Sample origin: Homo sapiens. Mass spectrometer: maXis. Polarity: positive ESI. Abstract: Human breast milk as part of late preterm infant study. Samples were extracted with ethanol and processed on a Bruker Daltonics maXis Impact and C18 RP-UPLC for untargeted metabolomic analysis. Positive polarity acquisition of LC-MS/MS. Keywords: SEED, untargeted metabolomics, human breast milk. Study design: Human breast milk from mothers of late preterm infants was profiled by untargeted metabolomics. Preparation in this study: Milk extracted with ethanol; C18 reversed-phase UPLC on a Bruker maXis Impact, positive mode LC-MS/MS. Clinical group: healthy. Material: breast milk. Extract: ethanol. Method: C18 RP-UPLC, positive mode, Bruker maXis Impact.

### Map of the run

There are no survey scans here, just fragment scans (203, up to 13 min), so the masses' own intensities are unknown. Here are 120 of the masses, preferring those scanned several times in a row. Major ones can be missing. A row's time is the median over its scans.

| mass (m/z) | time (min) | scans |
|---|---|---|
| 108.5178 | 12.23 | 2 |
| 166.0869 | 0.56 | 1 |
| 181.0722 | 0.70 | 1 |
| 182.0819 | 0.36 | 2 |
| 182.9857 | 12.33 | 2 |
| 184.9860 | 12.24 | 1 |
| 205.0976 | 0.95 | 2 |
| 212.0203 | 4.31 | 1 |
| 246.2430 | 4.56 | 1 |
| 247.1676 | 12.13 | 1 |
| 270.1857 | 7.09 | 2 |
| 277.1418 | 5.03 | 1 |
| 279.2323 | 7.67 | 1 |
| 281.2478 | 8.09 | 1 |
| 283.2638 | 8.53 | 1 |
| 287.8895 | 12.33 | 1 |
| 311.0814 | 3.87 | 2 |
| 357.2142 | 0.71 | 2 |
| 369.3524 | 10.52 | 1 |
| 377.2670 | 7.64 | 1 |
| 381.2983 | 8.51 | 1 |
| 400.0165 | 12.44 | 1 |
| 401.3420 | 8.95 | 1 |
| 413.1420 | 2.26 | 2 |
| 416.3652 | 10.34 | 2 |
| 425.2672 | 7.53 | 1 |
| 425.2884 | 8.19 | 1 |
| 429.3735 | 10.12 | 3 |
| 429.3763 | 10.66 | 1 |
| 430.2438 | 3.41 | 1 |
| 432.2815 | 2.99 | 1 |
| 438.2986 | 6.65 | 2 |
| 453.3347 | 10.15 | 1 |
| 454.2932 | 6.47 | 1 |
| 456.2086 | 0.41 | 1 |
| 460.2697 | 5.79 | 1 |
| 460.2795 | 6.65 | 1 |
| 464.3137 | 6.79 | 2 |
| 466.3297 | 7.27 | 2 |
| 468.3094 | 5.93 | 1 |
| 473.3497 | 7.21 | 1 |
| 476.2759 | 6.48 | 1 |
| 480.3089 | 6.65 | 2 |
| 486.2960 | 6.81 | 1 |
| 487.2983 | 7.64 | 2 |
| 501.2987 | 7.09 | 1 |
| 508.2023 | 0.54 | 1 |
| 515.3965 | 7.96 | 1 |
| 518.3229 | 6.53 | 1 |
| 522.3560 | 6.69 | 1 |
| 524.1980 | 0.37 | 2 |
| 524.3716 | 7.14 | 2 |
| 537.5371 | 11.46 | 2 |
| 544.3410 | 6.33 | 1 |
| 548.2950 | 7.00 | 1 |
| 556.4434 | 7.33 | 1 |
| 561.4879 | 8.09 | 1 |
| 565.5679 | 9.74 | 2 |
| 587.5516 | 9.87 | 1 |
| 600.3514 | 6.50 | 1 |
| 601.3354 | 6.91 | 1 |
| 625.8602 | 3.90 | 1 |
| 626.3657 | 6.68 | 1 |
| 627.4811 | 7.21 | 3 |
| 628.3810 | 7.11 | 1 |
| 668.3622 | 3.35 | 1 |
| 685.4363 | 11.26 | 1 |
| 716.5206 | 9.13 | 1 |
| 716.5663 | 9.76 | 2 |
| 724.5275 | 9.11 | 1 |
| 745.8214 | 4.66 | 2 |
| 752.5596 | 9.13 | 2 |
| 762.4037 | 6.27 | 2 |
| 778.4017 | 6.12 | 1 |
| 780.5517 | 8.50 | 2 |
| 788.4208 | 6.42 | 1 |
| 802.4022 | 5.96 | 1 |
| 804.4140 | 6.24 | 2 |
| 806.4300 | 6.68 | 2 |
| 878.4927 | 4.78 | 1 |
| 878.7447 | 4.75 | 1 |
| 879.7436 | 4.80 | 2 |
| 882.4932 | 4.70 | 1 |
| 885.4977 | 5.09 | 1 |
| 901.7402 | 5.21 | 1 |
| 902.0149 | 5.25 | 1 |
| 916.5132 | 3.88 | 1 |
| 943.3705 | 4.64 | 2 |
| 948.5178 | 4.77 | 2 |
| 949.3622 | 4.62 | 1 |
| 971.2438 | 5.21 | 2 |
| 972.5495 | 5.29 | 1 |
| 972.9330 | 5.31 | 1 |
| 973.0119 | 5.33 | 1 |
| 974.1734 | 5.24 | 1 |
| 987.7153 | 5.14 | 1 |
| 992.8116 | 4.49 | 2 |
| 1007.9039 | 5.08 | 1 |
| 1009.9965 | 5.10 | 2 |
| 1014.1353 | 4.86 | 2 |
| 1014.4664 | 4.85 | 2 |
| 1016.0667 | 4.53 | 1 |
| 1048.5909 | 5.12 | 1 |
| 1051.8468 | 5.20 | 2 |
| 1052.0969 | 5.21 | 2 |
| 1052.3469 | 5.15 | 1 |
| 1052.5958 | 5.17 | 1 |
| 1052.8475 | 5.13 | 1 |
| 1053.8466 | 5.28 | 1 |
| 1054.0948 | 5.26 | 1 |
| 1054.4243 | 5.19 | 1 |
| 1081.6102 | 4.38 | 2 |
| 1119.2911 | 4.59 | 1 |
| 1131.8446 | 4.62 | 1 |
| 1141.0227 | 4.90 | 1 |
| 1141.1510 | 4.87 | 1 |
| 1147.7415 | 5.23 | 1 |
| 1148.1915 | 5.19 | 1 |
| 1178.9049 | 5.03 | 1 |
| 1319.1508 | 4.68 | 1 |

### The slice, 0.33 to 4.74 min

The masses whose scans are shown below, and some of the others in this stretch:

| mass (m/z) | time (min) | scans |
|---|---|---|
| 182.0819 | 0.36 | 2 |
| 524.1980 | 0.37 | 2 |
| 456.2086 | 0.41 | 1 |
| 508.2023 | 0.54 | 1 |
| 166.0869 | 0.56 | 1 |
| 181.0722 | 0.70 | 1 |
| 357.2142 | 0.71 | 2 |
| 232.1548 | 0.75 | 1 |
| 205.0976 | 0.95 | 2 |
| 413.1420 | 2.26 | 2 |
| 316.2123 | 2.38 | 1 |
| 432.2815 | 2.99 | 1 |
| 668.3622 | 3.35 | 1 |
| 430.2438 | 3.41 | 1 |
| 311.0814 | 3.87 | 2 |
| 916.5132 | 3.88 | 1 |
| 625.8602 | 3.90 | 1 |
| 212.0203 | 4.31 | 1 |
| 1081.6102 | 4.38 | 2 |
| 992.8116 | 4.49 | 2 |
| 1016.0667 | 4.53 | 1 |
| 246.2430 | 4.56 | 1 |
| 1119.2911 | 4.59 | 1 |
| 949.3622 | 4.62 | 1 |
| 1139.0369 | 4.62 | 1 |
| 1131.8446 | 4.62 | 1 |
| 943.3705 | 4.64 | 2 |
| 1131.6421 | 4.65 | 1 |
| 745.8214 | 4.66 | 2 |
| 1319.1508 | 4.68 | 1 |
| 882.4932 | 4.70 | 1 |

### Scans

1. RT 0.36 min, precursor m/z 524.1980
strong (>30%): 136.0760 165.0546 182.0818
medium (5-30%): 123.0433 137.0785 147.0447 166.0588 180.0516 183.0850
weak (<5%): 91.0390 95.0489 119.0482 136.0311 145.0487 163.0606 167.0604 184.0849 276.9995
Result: Ion formula probably C21H34NO14+. This scan alone may not settle the call.
Peak formulas, by exact mass: 182.0818 = C9H12NO3+; 165.0546 = C9H9O3+; 163.0606 = C6H11O5+; 147.0447 = C9H7O2+; 123.0433 = C7H7O2+

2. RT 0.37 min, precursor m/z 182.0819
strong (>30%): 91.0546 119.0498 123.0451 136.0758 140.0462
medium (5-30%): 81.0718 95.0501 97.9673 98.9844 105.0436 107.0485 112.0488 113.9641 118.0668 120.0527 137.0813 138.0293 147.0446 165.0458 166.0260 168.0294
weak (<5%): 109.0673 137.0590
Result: Mass differences fit CH2O2 to 136.0758. By mass alone: 136.0758 C8H10NO+, 91.0546 C7H7+. Commonly read as 136.0758 (tyrosine immonium), 91.0546 (benzyl or tropylium), though other structures fit. Candidate ion formulas, none certain: C9H12NO3+, score 0.41. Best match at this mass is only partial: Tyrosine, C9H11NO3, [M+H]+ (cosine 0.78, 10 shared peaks).

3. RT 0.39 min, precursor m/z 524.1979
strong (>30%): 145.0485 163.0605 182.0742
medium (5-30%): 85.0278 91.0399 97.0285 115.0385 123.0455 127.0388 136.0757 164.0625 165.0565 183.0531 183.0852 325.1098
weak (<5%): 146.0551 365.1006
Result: Ion formula probably C21H34NO14+. Class: Organooxygen compounds.
Peak formulas, by exact mass: 183.0531 = C8H9NO4+•; 165.0565 = C12H7N+•; 163.0605 = C6H11O5+; 127.0388 = C6H7O3+; 115.0385 = C5H7O3+; 97.0285 = C5H5O2+; 91.0399 = C3H7O3+; 85.0278 = C4H5O2+

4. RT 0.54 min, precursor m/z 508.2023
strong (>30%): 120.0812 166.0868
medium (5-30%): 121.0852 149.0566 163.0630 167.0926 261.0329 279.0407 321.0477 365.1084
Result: By mass alone: 166.0868 C9H12NO2+, 120.0812 C8H10N+. Commonly read as 120.0812 (phenylalanine immonium), though other structures fit. No confident formula. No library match.

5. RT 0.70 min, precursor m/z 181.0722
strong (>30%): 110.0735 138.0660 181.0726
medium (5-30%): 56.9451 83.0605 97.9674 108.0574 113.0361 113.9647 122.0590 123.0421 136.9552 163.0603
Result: Likely Theobromine, Cn1cnc2c1c(=O)[nH]c(=O)n2C (C7H8N4O2, [M+H]+). Class: Imidazopyrimidines.
Peak formulas, by exact mass: 181.0726 = C7H9N4O2+ (precursor); 138.0660 = C6H8N3O+ (loss of HNCO); 123.0421 = C5H5N3O+•; 122.0590 = C5H6N4+•; 83.0605 = C4H7N2+ (loss of C3H2N2O2)
Possible structures for C7H8N4O2 [M+H]+ (probability): 86% Theobromine, Cn1cnc2c1c(=O)[nH]c(=O)n2C; 14% other

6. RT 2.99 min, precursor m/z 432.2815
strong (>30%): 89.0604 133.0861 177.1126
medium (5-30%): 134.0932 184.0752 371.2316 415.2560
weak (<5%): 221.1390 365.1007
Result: Likely Nonaethylene glycol, OCCOCCOCCOCCOCCOCCOCCOCCOCCO (C18H38O10, [M+NH4]+). Class: Organooxygen compounds.
Peak formulas, by exact mass: 221.1390 = C10H21O5+ from *CCOCCOCCOCCOCCO; 184.0752 = C12H10NO+; 177.1126 = C8H17O4+ from *CCOCCOCCOCCO; 133.0861 = C6H13O3+ from *CCOCCOCCO; 89.0604 = C4H9O2+ from *CCOCCO
Possible structures for C18H38O10 [M+NH4]+ (probability): 87% Nonaethylene glycol, OCCOCCOCCOCCOCCOCCOCCOCCOCCO; 13% other

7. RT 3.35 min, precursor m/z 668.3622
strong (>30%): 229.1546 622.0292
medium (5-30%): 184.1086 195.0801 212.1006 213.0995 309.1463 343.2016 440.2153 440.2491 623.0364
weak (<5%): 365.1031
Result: Ion C30H50N7O10+, likely [M+H]+ of C30H49N7O10; structure open. Some main peaks are unassigned, so the spectrum may be mixed.

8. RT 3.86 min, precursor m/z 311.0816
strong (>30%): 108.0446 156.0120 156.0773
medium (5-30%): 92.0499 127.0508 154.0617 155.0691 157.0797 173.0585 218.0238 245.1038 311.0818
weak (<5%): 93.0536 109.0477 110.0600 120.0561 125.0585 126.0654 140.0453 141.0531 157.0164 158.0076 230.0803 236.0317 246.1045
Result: Likely Sulfadimethoxine, COc1cc(NS(=O)(=O)c2ccc(N)cc2)nc(OC)n1 (C12H14N4O4S, [M+H]+). Class: Benzene and substituted derivatives.
Peak formulas, by exact mass: 311.0818 = C12H15N4O4S+ (precursor); 245.1038 = C12H13N4O2+ (loss of H2O2S); 218.0238 = C6H8N3O4S+ from *S(=O)(=O)Nc1cc(OC)nc(OC)n1; 156.0773 = C6H10N3O2+ from *Nc1cc(OC)nc(OC)n1; 156.0120 = C6H6NO2S+ from *S(=O)(=O)c1ccc(N)cc1; 154.0617 = C6H8N3O2+ from *Nc1cc(OC)nc(OC)n1; 127.0508 = C5H7N2O2+; 108.0446 = C6H6NO+; 92.0499 = C6H6N+ from *c1ccc(N)cc1
Possible structures for C12H14N4O4S [M+H]+ (probability): 79% Sulfadimethoxine, COc1cc(NS(=O)(=O)c2ccc(N)cc2)nc(OC)n1; 9% sulphamoprine, COc1cc(OC)nc(NS(=O)(=O)c2ccc(N)cc2)n1; 5% Sulfadoxine, COc1ncnc(NS(=O)(=O)c2ccc(N)cc2)c1OC; 7% other

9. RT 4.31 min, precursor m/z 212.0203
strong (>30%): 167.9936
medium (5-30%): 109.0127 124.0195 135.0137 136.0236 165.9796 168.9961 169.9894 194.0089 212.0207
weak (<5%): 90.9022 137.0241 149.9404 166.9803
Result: Ion C9H10NOS2+, likely [M+H]+ of C9H9NOS2; structure open. The call may need more than this one scan.
Peak formulas, by exact mass: 212.0207 = C9H10NOS2+ (precursor); 194.0089 = C9H8NS2+ (loss of H2O); 167.9936 = C7H6NS2+ (loss of C2H4O); 135.0137 = C7H5NS+•
Possible structures for C9H9NOS2 [M+H]+ (probability): 51% 2-(1,3-benzothiazol-2-ylsulfanyl)ethanol, OCCSc1nc2ccccc2s1; 49% other

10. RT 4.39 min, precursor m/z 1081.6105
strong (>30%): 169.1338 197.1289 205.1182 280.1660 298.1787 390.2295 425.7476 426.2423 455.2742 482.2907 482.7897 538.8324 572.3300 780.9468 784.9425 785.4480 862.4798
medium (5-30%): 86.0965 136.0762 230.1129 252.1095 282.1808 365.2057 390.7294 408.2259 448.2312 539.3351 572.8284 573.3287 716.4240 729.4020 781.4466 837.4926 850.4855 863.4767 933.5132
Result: By mass alone: 169.1338 C9H17N2O+, 136.0762 C8H10NO+, 86.0965 C5H12N+. Commonly read as 136.0762 (tyrosine immonium), 86.0965 (leucine or isoleucine immonium), though other structures fit. No confident formula. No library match.

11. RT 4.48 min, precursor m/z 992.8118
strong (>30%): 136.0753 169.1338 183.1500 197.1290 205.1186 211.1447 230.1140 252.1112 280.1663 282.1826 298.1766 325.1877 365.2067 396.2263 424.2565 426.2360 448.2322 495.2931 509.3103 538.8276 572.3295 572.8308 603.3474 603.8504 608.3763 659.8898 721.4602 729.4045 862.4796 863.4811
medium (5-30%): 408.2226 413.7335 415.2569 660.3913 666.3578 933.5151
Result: By mass alone: 169.1338 C9H17N2O+. No confident formula. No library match.

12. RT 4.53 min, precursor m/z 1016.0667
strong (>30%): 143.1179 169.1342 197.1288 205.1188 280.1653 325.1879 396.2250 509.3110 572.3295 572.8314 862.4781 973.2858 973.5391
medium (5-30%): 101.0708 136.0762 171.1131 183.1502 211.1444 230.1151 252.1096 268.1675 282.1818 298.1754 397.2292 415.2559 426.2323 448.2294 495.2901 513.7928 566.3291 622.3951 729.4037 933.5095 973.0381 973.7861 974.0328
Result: By mass alone: 171.1131 C8H15N2O2+, 169.1342 C9H17N2O+, 143.1179 C7H15N2O+, 136.0762 C8H10NO+, 101.0708 C4H9N2O+. Commonly read as 136.0762 (tyrosine immonium), though other structures fit. No confident formula. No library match.

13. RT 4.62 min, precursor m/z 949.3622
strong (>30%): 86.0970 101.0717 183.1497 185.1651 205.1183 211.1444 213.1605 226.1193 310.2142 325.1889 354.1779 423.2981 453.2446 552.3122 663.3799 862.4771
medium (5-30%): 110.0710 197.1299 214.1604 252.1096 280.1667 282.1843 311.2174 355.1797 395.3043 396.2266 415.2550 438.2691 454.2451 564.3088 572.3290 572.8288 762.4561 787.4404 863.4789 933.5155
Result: By mass alone: 110.0710 C5H8N3+, 86.0970 C5H12N+. Commonly read as 110.0710 (histidine immonium), 86.0970 (leucine or isoleucine immonium), though other structures fit. No confident formula. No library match.

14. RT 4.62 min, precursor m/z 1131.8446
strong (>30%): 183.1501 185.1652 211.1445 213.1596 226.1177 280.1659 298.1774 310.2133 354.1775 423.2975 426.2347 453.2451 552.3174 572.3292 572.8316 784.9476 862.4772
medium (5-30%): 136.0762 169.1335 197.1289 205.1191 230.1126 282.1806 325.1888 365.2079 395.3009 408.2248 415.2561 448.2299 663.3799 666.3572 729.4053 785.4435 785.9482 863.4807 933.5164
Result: By mass alone: 169.1335 C9H17N2O+, 136.0762 C8H10NO+. Commonly read as 136.0762 (tyrosine immonium), though other structures fit. No confident formula. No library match.

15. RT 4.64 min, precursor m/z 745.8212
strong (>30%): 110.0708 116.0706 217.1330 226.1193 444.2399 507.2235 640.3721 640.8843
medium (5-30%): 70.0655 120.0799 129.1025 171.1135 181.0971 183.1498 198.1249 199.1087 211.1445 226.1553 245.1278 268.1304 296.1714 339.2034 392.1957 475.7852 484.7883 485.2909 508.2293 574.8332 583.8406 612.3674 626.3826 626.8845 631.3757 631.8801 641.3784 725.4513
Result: By mass alone: 171.1135 C8H15N2O2+, 129.1025 C6H13N2O+, 116.0706 C5H10NO2+, 110.0708 C5H8N3+, 70.0655 C4H8N+. Commonly read as 110.0708 (histidine immonium), 70.0655 (proline immonium), though other structures fit. No confident formula. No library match.

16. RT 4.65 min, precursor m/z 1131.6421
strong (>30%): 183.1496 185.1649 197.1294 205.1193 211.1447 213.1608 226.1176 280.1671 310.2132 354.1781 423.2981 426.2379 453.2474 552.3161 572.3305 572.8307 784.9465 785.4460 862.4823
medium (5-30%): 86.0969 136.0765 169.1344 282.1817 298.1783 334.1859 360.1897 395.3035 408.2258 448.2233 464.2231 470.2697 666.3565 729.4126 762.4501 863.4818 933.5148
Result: By mass alone: 169.1344 C9H17N2O+, 86.0969 C5H12N+. Commonly read as 86.0969 (leucine or isoleucine immonium), though other structures fit. No confident formula. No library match.

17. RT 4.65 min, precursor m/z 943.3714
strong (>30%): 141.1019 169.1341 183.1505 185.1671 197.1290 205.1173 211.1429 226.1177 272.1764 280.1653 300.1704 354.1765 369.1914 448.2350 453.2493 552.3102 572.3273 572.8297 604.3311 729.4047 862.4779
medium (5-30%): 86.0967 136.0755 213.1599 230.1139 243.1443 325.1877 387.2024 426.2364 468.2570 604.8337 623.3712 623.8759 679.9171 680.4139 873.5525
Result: By mass alone: 169.1341 C9H17N2O+, 136.0755 C8H10NO+, 86.0967 C5H12N+. Commonly read as 136.0755 (tyrosine immonium), 86.0967 (leucine or isoleucine immonium), though other structures fit. No confident formula. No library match.

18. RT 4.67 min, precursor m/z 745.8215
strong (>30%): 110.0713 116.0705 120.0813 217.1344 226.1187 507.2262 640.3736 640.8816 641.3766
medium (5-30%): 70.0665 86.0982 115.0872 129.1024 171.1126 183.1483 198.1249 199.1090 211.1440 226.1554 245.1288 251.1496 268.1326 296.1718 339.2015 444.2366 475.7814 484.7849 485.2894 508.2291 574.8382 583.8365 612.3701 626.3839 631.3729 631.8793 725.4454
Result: By mass alone: 129.1024 C6H13N2O+, 120.0813 C8H10N+, 116.0705 C5H10NO2+, 115.0872 C5H11N2O+, 110.0713 C5H8N3+. Commonly read as 120.0813 (phenylalanine immonium), 110.0713 (histidine immonium), though other structures fit. No confident formula. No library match.

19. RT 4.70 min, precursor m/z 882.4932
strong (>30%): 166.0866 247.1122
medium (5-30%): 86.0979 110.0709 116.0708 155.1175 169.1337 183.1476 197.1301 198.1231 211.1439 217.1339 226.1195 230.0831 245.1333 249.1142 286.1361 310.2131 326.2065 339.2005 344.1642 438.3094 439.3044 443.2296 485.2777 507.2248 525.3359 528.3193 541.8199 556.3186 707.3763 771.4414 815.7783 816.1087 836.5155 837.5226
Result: By mass alone: 169.1337 C9H17N2O+, 166.0866 C9H12NO2+, 116.0708 C5H10NO2+, 110.0709 C5H8N3+. No confident formula. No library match.

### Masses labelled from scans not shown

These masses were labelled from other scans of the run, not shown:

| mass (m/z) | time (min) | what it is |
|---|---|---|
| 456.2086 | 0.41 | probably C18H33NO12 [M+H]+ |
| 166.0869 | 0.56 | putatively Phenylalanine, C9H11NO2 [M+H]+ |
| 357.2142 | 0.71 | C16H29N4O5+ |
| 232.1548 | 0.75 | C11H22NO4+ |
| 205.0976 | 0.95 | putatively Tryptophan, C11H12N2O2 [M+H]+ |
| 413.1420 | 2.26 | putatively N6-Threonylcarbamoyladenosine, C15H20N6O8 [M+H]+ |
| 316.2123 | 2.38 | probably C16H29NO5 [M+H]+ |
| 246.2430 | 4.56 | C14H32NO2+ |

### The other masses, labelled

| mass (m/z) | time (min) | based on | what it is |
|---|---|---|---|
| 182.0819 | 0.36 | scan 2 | unlabelled |
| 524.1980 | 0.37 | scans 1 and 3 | tentatively C21H34NO14+ |
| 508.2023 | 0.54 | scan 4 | unlabelled |
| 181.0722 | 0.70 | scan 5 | likely Theobromine, C7H8N4O2 [M+H]+ |
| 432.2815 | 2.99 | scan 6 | likely Nonaethylene glycol, C18H38O10 [M+NH4]+, usually a lab contaminant |
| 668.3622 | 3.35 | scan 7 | probably C30H49N7O10 [M+H]+ (the spectrum may be mixed) |
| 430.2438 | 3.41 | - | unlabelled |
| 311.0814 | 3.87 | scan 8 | likely Sulfadimethoxine, C12H14N4O4S [M+H]+, often an added standard |
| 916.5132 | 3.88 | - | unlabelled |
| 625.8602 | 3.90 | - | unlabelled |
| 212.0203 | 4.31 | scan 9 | probably C9H9NOS2 [M+H]+ |
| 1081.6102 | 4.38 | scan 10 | unlabelled |
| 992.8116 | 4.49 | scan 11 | unlabelled |
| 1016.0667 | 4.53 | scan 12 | unlabelled |
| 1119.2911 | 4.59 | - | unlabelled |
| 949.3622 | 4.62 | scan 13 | unlabelled |
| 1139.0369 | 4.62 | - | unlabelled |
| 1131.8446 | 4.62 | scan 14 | unlabelled |
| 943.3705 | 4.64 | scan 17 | unlabelled |
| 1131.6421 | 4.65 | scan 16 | unlabelled |
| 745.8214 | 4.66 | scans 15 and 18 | unlabelled |
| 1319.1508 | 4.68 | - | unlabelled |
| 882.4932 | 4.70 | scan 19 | unlabelled |